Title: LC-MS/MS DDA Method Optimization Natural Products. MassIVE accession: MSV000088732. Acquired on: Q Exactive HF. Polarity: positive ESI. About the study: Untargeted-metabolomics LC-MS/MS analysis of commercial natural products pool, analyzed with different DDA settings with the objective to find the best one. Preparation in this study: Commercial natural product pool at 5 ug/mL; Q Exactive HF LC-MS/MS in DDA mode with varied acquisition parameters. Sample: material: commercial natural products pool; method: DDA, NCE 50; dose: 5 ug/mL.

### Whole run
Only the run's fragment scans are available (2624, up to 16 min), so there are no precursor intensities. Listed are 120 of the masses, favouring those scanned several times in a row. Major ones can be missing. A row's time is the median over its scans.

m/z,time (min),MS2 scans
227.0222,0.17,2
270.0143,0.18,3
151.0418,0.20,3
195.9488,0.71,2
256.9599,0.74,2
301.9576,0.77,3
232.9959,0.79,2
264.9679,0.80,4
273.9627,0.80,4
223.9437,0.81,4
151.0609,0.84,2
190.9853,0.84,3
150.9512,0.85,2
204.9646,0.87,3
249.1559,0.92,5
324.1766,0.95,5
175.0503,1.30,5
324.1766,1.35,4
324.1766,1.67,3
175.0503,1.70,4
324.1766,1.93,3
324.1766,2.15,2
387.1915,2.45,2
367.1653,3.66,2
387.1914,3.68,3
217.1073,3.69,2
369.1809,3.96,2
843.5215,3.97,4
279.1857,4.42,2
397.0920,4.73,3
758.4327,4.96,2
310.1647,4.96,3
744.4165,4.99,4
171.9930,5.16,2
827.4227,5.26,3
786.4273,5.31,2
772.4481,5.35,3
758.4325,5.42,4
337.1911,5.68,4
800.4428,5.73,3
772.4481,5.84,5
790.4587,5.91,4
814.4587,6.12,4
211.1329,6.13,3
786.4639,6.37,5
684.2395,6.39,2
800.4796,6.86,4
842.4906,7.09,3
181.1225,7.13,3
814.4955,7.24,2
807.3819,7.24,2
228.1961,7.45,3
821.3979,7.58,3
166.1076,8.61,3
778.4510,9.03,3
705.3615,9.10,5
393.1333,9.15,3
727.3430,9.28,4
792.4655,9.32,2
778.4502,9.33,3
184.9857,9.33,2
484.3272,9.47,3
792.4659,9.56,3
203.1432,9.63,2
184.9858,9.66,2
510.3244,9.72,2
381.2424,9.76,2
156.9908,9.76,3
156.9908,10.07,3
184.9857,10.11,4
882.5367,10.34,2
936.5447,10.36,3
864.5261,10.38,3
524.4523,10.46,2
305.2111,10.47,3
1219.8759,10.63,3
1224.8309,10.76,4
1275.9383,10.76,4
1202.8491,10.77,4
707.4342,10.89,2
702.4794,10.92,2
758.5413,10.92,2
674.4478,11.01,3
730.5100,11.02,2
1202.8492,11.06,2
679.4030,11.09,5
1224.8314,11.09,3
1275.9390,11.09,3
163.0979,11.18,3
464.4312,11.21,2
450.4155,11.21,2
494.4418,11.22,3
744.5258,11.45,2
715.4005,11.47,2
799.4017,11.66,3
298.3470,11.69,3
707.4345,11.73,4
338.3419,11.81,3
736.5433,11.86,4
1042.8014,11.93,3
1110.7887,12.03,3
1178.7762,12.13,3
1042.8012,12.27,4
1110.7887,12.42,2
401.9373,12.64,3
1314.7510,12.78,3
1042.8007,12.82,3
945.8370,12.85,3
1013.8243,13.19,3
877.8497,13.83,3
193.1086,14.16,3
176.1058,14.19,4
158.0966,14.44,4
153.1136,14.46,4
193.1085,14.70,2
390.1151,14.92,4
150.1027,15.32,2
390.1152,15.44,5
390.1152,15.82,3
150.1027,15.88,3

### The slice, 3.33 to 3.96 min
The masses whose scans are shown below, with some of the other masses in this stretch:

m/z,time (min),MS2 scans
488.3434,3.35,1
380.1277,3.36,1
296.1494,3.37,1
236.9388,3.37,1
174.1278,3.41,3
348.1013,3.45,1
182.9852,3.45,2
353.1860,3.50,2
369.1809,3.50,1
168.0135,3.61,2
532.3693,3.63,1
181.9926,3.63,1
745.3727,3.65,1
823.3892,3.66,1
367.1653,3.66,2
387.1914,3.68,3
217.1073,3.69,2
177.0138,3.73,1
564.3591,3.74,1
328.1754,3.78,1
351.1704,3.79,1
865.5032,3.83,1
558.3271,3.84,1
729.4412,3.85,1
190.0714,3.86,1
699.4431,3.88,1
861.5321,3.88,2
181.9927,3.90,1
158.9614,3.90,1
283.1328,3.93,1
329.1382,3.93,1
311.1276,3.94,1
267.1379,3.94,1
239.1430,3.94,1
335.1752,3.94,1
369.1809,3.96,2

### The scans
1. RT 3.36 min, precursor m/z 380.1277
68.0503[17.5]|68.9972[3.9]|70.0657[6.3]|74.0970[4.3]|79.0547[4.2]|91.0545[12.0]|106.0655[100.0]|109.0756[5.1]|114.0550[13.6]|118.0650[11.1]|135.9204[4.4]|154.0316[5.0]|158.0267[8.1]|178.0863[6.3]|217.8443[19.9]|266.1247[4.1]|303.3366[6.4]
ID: Ion formula probably C17H22N3O5S+. Confidence 0.60.
Annotated peaks:
178.0863 C10H12NO2+
158.0267 C6H8NO2S+
154.0316 C7H8NOS+
118.0650 C8H8N+
114.0550 C5H8NO2+
109.0756 C6H9N2+
106.0655 C7H8N+
91.0545 C7H7+
79.0547 C6H7+
74.0970 C4H12N+
70.0657 C4H8N+
68.0503 C4H6N+

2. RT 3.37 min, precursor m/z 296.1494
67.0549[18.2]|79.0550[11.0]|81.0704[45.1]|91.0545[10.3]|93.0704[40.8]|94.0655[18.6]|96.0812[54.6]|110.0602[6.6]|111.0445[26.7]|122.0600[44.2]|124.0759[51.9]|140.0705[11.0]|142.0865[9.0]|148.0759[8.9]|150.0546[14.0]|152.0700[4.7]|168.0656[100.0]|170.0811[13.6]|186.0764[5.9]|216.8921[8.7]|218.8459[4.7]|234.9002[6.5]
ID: Ion C15H22NO5+, likely [M+H]+ of C15H21NO5; structure open. Confidence 0.78. Class: Carboxylic acids and derivatives.
Annotated peaks:
186.0764 C8H12NO4+
170.0811 C8H12NO3+
168.0656 C8H10NO3+
152.0700 C8H10NO2+
150.0546 C8H8NO2+
148.0759 C9H10NO+
142.0865 C7H12NO2+
140.0705 C7H10NO2+
124.0759 C7H10NO+
122.0600 C7H8NO+
111.0445 C6H7O2+
110.0602 C6H8NO+
96.0812 C6H10N+
94.0655 C6H8N+
93.0704 C7H9+
91.0545 C7H7+
81.0704 C6H9+
79.0550 C6H7+
67.0549 C5H7+
Candidates for C15H21NO5 [M+H]+, with the chance of each:
CC12OCCC1C(=O)NC2(C(=O)O)C(O)C1C=CCCC1: 17%
CC12OC(=O)C1(C(O)C1C=CCCC1)NC(=O)C2CCO: 13%
not listed: 70%

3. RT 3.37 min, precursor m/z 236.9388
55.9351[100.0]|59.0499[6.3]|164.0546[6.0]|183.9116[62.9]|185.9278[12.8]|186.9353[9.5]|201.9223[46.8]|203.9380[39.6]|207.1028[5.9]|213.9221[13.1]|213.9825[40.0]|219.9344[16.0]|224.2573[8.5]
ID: Likely inorganic or metal-containing ion. Confidence 0.80.

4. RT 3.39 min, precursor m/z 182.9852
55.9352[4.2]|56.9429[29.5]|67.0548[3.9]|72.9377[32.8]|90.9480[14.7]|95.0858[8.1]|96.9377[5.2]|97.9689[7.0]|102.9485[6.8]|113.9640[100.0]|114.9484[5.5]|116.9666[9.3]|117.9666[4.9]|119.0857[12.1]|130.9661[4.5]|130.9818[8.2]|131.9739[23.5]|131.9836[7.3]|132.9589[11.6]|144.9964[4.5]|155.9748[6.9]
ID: Likely inorganic or metal-containing ion. Confidence 0.65.

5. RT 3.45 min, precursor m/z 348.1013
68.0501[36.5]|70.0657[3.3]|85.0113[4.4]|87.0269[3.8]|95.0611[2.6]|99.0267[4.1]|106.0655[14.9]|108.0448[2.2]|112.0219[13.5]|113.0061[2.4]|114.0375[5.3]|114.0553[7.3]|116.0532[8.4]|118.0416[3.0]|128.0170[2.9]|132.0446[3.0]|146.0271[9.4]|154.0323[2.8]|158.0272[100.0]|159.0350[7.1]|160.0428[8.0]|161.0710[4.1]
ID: Ion C16H18N3O4S+, likely [M+H]+ of C16H17N3O4S; structure open. Confidence 0.96.
Annotated peaks:
161.0710 C9H9N2O+
160.0428 C6H10NO2S+
158.0272 C6H8NO2S+
146.0271 C5H8NO2S+
116.0532 C5H10NS+
114.0553 C5H8NO2+
114.0375 C5H8NS+
112.0219 C5H6NS+
106.0655 C7H8N+
99.0267 C5H7S+
85.0113 C4H5S+
68.0501 C4H6N+

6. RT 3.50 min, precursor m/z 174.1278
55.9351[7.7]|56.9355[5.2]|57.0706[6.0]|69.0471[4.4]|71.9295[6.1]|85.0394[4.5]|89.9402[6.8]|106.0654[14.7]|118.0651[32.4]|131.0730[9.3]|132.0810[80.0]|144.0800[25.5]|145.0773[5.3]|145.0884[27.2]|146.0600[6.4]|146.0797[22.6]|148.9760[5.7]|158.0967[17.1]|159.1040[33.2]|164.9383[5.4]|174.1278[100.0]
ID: [M+H]+ of C12H15N, probably 2,2,4-Trimethyl-1,2-dihydroquinoline, CC1=CC(C)(C)Nc2ccccc21. Confidence 0.87. Class: Quinolines and derivatives.
Annotated peaks:
174.1278 precursor
159.1040 C11H13N+•
158.0967 C11H12N+ (loss of CH4)
145.0884 C10H11N+•
132.0810 C9H10N+ (loss of C3H6)
131.0730 C9H9N+•
118.0651 C8H8N+ (loss of C4H8)
106.0654 C7H8N+ (loss of C5H8)
57.0706 C4H9+
Candidates for C12H15N [M+H]+, with the chance of each:
2,2,4-Trimethyl-1,2-dihydroquinoline, CC1=CC(C)(C)Nc2ccccc21: 87%
not listed: 13%

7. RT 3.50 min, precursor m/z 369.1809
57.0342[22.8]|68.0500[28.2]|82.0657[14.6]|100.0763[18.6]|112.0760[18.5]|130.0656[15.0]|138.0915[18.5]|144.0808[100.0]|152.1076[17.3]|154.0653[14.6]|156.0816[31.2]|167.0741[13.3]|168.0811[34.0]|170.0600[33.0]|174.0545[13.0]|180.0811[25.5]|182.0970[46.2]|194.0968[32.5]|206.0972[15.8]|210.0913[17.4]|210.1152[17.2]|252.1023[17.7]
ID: Ion C21H25N2O4+, likely [M+H]+ of C21H24N2O4; structure open. Confidence 0.93.
Annotated peaks:
252.1023 C16H14NO2+
210.1152 C14H14N2+•
210.0913 C14H12NO+
206.0972 C15H12N+
194.0968 C14H12N+
182.0970 C13H12N+
180.0811 C13H10N+
174.0545 C10H8NO2+
170.0600 C11H8NO+
168.0811 C12H10N+
167.0741 C12H9N+•
156.0816 C11H10N+
154.0653 C11H8N+
152.1076 C9H14NO+
144.0808 C10H10N+
138.0915 C8H12NO+
130.0656 C9H8N+
112.0760 C6H10NO+
100.0763 C5H10NO+
82.0657 C5H8N+
68.0500 C4H6N+
57.0342 C3H5O+

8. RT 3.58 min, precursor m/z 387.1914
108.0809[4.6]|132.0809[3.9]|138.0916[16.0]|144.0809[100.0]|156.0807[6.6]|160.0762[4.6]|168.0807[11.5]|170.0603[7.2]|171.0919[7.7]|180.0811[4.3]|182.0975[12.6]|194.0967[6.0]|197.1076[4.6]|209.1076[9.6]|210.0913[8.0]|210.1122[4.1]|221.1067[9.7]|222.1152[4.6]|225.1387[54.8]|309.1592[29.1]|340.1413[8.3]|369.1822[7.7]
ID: Ion C21H27N2O5+, likely [M+H]+ of C21H26N2O5; structure open. Confidence 0.98.
Annotated peaks:
369.1822 C21H25N2O4+ (loss of H2O)
225.1387 C15H17N2+
210.0913 C14H12NO+
209.1076 C14H13N2+
197.1076 C13H13N2+
194.0967 C14H12N+
182.0975 C13H12N+
180.0811 C13H10N+
171.0919 C11H11N2+
170.0603 C11H8NO+
168.0807 C12H10N+
160.0762 C10H10NO+
156.0807 C11H10N+
144.0809 C10H10N+
138.0916 C8H12NO+
108.0809 C7H10N+
Candidates for C21H26N2O5 [M+H]+, with the chance of each:
COC(=O)C1(O)C(O)C23CCC14Nc1ccccc1C41CCN(CCC2O)C31 (in silico): 12%
CCC12C3OC3CN3CCC4(c5ccccc5NC4C(O)(C(=O)OC)C1O)C32 (in silico): 3%
not listed: 85%

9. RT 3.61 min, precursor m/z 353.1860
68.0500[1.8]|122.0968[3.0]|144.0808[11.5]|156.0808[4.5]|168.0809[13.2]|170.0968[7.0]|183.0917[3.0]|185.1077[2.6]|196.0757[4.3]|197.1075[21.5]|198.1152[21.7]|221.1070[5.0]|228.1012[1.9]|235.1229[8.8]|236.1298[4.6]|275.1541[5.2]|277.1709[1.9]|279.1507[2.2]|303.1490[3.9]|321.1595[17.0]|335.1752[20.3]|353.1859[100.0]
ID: Ion C21H25N2O3+, likely [M+H]+ of C21H24N2O3; structure open. Confidence 0.84.
Annotated peaks:
353.1859 precursor
335.1752 C21H23N2O2+ (loss of H2O)
321.1595 C20H21N2O2+ (loss of CH4O)
303.1490 C20H19N2O+
279.1507 C18H19N2O+ (loss of C3H6O2)
277.1709 C19H21N2+ (loss of C2H4O3)
275.1541 C19H19N2+ (loss of C2H6O3)
235.1229 C16H15N2+
221.1070 C15H13N2+
198.1152 C13H14N2+•
197.1075 C13H13N2+
196.0757 C13H10NO+
185.1077 C12H13N2+
183.0917 C12H11N2+
170.0968 C12H12N+
168.0809 C12H10N+
156.0808 C11H10N+
144.0808 C10H10N+
122.0968 C8H12N+
68.0500 C4H6N+
Candidates for C21H24N2O3 [M+H]+, with the chance of each:
COC(=O)C1C(O)CCC2CN3CCc4c([nH]c5ccccc45)C3=CC21: 24%
not listed: 76%

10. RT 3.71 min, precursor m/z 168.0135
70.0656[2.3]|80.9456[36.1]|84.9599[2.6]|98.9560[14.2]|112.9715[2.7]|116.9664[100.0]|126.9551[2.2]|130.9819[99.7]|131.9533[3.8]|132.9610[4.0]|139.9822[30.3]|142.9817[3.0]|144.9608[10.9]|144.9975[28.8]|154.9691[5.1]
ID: Likely inorganic or metal-containing ion. Confidence 0.80.

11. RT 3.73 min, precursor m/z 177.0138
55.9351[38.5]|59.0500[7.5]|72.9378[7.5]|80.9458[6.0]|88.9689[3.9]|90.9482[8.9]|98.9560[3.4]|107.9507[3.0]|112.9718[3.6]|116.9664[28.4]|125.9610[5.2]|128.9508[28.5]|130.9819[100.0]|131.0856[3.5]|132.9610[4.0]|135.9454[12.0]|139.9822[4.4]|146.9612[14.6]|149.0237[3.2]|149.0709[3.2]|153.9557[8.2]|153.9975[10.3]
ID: Likely inorganic or metal-containing ion. Confidence 0.80.

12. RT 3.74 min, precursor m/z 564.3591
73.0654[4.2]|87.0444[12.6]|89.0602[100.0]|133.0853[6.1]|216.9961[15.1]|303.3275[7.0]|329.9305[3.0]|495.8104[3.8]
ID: [M+NH4]+ of C24H50O13; best candidate, uncertain: dodecaethylene glycol, OCCOCCOCCOCCOCCOCCOCCOCCOCCOCCOCCOCCO. Confidence 0.55.
Annotated peaks:
133.0853 C6H13O3+
89.0602 C4H9O2+
87.0444 C4H7O2+
73.0654 C4H9O+
Candidates for C24H50O13 [M+NH4]+, with the chance of each:
dodecaethylene glycol, OCCOCCOCCOCCOCCOCCOCCOCCOCCOCCOCCOCCO: 55%
not listed: 45%

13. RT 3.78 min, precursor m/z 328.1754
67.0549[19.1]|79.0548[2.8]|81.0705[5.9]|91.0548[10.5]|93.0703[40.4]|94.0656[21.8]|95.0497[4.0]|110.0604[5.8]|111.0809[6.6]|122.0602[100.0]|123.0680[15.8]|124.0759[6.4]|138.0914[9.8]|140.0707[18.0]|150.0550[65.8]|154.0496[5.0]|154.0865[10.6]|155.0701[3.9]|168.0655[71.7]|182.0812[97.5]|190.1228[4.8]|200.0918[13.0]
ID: [M+H]+ of C16H25NO6; best candidate, uncertain: COC(=O)C1(C(O)C2C=CCCC2)NC(=O)C(CCO)C1(C)O. Confidence 0.50.
Annotated peaks:
200.0918 C9H14NO4+
190.1228 C12H16NO+
182.0812 C9H12NO3+
168.0655 C8H10NO3+
154.0865 C8H12NO2+
154.0496 C7H8NO3+
150.0550 C8H8NO2+
140.0707 C7H10NO2+
138.0914 C8H12NO+
124.0759 C7H10NO+
123.0680 C7H9NO+•
122.0602 C7H8NO+
111.0809 C7H11O+
110.0604 C6H8NO+
94.0656 C6H8N+
93.0703 C7H9+
91.0548 C7H7+
81.0705 C6H9+
67.0549 C5H7+
Candidates for C16H25NO6 [M+H]+, with the chance of each:
COC(=O)C1(C(O)C2C=CCCC2)NC(=O)C(CCO)C1(C)O: 50%
not listed: 50%

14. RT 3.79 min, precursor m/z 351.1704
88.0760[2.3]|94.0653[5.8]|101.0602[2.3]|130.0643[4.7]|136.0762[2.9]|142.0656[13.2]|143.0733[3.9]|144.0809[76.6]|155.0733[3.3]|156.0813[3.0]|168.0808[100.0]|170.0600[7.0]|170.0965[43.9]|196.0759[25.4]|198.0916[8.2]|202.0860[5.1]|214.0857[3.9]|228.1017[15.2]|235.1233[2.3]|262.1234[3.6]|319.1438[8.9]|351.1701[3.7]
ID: Ion C21H23N2O3+, likely [M+H]+ of C21H22N2O3; structure open. Confidence 0.78.
Annotated peaks:
351.1701 precursor
228.1017 C14H14NO2+
202.0860 C12H12NO2+
198.0916 C13H12NO+
196.0759 C13H10NO+
170.0965 C12H12N+
170.0600 C11H8NO+
168.0808 C12H10N+
144.0809 C10H10N+
142.0656 C10H8N+
94.0653 C6H8N+
Candidates for C21H22N2O3 [M+H]+, with the chance of each:
CCC12C=CC(=O)N3CCC4(C(=C(C(=O)OC)C1)Nc1ccccc14)C32: 16%
COC(=O)C1=C2Nc3ccccc3C23CCN2CC(=O)C=C(C)C(C1)C23: 5%
not listed: 79%

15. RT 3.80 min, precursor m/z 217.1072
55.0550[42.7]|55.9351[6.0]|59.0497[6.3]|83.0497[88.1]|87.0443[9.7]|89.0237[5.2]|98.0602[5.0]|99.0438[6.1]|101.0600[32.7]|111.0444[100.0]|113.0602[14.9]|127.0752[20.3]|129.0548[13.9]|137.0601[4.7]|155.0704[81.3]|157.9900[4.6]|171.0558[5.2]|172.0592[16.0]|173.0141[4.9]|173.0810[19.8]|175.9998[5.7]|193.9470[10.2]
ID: Level 3: related to the [M+H]+ ion of 3,4-dimethoxy-5-hydroxybenzaldehyde, COC(=CO)C(=CCC=O)OC, with +C2H4O (+44.0262 Da). Ion C10H17O5+, neutral C10H16O5. The formula is firmer than the structure.
Annotated peaks:
173.0810 C8H13O4+ (loss of C2H4O)
155.0704 C8H11O3+ (loss of C2H6O2)
137.0601 C8H9O2+
127.0752 C7H11O2+ (loss of C3H6O3)
113.0602 C6H9O2+
111.0444 C6H7O2+
101.0600 C5H9O2+
99.0438 C5H7O2+
89.0237 C3H5O3+
87.0443 C4H7O2+
83.0497 C5H7O+
59.0497 C3H7O+
55.0550 C4H7+

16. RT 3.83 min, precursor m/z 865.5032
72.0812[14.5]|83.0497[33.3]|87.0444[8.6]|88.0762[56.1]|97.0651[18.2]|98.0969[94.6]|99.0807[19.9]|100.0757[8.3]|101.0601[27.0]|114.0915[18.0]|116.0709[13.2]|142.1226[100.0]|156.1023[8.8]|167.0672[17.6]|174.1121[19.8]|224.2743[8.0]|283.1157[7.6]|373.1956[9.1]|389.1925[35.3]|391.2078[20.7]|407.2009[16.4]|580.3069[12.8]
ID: [M+Na]+ of C43H74N2O14, probably Spiramycin, COC1C(O)CC(=O)OC(C)CC=CC=CC(OC2CCC(N(C)C)C(C)O2)C(C)CC(CC=O)C1OC1OC(C)C(OC2CC(C)(O)C(O)C(C)O2)C(N(C)C)C1O. Confidence 0.87. Class: Organooxygen compounds.
Annotated peaks:
391.2078 C17H31N2O8+
389.1925 C17H29N2O8+
283.1157 C12H20NaO6+
174.1121 C8H16NO3+
156.1023 C8H14NO2+
142.1226 C8H16NO+ from *C1CCC(N(C)C)C(C)O1
116.0709 C5H10NO2+
114.0915 C6H12NO+
101.0601 C5H9O2+
100.0757 C5H10NO+
99.0807 C6H11O+
98.0969 C6H12N+
97.0651 C6H9O+
88.0762 C4H10NO+
87.0444 C4H7O2+
83.0497 C5H7O+
72.0812 C4H10N+
Candidates for C43H74N2O14 [M+Na]+, with the chance of each:
Spiramycin, COC1C(O)CC(=O)OC(C)CC=CC=CC(OC2CCC(N(C)C)C(C)O2)C(C)CC(CC=O)C1OC1OC(C)C(OC2CC(C)(O)C(O)C(C)O2)C(N(C)C)C1O: 87%
COC1C(O)CC(=O)OC(C)CC=CC=CC(OC2CCC(N(C)C)C(O)O2)C(C)CC(CC=O)C1OC1OC(C)C(OC2CC(C)(C)C(O)C(C)O2)C(N(C)C)C1O: 4%
not listed: 9%

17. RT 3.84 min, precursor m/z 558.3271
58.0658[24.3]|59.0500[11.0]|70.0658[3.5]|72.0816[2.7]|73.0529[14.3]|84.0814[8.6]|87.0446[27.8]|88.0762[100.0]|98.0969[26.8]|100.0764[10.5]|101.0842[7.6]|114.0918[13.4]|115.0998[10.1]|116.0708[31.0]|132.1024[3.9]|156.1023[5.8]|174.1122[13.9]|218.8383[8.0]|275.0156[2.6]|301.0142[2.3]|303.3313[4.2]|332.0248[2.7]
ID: Ion C28H48NO10+, likely [M+H]+ of C28H47NO10; structure open. Confidence 0.94. Class: Organooxygen compounds.
Annotated peaks:
174.1122 C8H16NO3+
156.1023 C8H14NO2+
116.0708 C5H10NO2+
114.0918 C6H12NO+
100.0764 C5H10NO+
98.0969 C6H12N+
88.0762 C4H10NO+
87.0446 C4H7O2+
84.0814 C5H10N+
59.0500 C3H7O+
58.0658 C3H8N+

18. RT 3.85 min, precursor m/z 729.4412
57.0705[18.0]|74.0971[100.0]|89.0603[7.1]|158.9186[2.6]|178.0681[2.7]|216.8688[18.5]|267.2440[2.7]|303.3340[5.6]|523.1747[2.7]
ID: Low-mass fragments fit 89.0603 C4H9O2+, 74.0971 C4H12N+, 57.0705 C4H9+. Formula: undetermined. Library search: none.

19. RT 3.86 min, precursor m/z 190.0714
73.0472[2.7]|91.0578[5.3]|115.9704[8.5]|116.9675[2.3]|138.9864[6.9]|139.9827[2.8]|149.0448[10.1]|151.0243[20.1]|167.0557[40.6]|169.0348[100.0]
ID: Likely siloxane background ion. Confidence 0.95.

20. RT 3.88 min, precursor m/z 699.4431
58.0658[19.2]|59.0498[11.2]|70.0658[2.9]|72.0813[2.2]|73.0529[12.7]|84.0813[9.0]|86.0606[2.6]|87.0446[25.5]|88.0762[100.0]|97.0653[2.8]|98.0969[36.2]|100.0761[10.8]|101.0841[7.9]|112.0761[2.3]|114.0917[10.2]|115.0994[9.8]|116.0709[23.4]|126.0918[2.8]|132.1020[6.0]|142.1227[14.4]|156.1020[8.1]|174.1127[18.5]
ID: [M+H]+ of C36H62N2O11; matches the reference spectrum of COC1C(O)CC(=O)OC(C)CC=CC=CC(OC2CCC(N(C)C)C(C)O2)C(C)CC(CC=O)C1OC1OC(C)C(O)C(N(C)C)C1O.
Annotated peaks:
174.1127 C8H16NO3+ from *C1OC(C)C(O)C(N(C)C)C1O
156.1020 C8H14NO2+
142.1227 C8H16NO+ from *C1CCC(N(C)C)C(C)O1
132.1020 C6H14NO2+
116.0709 C5H10NO2+
114.0917 C6H12NO+
100.0761 C5H10NO+
98.0969 C6H12N+
97.0653 C6H9O+
88.0762 C4H10NO+
87.0446 C4H7O2+
86.0606 C4H8NO+
84.0813 C5H10N+
70.0658 C4H8N+
59.0498 C3H7O+
58.0658 C3H8N+

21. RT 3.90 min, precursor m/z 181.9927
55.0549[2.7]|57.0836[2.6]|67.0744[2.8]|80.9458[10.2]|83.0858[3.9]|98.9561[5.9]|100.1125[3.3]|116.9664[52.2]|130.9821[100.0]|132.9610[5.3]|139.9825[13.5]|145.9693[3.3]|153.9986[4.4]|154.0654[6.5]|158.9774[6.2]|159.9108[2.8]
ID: Likely inorganic or metal-containing ion. Confidence 0.80.

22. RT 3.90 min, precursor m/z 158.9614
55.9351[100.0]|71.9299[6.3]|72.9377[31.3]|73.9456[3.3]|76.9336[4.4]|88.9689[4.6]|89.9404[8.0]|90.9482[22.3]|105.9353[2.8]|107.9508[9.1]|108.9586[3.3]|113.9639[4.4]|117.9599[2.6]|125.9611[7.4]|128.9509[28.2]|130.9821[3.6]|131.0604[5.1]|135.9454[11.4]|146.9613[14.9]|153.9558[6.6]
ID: Likely salt cluster ion. Confidence 0.80.

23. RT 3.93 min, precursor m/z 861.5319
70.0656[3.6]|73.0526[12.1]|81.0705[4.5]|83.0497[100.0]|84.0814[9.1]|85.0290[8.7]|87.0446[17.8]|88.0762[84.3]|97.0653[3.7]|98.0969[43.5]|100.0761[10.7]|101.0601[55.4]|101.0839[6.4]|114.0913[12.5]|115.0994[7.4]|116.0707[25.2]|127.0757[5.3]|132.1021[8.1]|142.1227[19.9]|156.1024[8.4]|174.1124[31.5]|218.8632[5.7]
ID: Ion formula C43H77N2O15+; adduct and structure open. Confidence 1.00.
Annotated peaks:
174.1124 C8H16NO3+
156.1024 C8H14NO2+
142.1227 C8H16NO+
132.1021 C6H14NO2+
127.0757 C7H11O2+
116.0707 C5H10NO2+
114.0913 C6H12NO+
101.0601 C5H9O2+
100.0761 C5H10NO+
98.0969 C6H12N+
88.0762 C4H10NO+
87.0446 C4H7O2+
85.0290 C4H5O2+
84.0814 C5H10N+
83.0497 C5H7O+
81.0705 C6H9+

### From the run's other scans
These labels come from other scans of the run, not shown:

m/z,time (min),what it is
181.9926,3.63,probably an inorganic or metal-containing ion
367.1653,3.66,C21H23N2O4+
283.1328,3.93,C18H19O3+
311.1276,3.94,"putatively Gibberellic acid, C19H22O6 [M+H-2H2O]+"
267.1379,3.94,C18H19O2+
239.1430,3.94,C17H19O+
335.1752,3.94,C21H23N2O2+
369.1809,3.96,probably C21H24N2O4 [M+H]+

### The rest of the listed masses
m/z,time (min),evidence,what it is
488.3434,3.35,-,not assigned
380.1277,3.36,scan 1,tentatively C17H22N3O5S+
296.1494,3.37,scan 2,probably C15H21NO5 [M+H]+
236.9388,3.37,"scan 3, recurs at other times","probably an inorganic or metal-containing ion (perhaps background, or a peak's tail)"
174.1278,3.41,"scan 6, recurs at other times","likely 2,2,4-Trimethyl-1,2-dihydroquinoline, C12H15N [M+H]+, usually a lab contaminant (perhaps background, or a peak's tail)"
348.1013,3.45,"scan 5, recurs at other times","probably C16H17N3O4S [M+H]+ (perhaps background, or a peak's tail)"
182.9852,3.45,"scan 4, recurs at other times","probably an inorganic or metal-containing ion (perhaps background, or a peak's tail)"
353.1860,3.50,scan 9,probably C21H24N2O3 [M+H]+
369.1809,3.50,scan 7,probably C21H24N2O4 [M+H]+
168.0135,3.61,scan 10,probably an inorganic or metal-containing ion
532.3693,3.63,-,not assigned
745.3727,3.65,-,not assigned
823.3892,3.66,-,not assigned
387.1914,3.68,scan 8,probably C21H26N2O5 [M+H]+
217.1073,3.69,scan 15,probably C10H16O5 [M+H]+
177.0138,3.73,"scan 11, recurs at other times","probably an inorganic or metal-containing ion (perhaps background, or a peak's tail)"
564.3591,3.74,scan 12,"tentatively dodecaethylene glycol, C24H50O13 [M+NH4]+, usually a lab contaminant"
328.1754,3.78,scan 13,"tentatively COC(=O)C1(C(O)C2C=CCCC2)NC(=O)C(CCO)C1(C)O, C16H25NO6 [M+H]+"
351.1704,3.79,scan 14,probably C21H22N2O3 [M+H]+
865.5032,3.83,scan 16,"likely Spiramycin, C43H74N2O14 [M+Na]+"
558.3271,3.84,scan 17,probably C28H47NO10 [M+H]+
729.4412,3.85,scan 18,not assigned
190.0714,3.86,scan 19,probably a siloxane background ion
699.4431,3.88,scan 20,"putatively COC1C(O)CC(=O)OC(C)CC=CC=CC(OC2CCC(N(C)C)C(C)O2)C(C)CC(CC=O)C1OC1OC(C)C(O)C(N(C)C)C1O, C36H62N2O11 [M+H]+"
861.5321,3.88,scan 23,C43H77N2O15+
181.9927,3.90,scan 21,probably an inorganic or metal-containing ion
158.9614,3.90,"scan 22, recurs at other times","probably a salt cluster ion (perhaps background, or a peak's tail)"
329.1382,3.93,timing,probably [M+H-H2O]+ of the molecule that gives 311.1276 (putatively Gibberellic acid)

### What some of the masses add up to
- At 3.94 min, 2 masses probably come from one molecule, putatively Gibberellic acid (C19H22O6): 311.1276 [M+H-2H2O]+ and 329.1382 [M+H-H2O]+.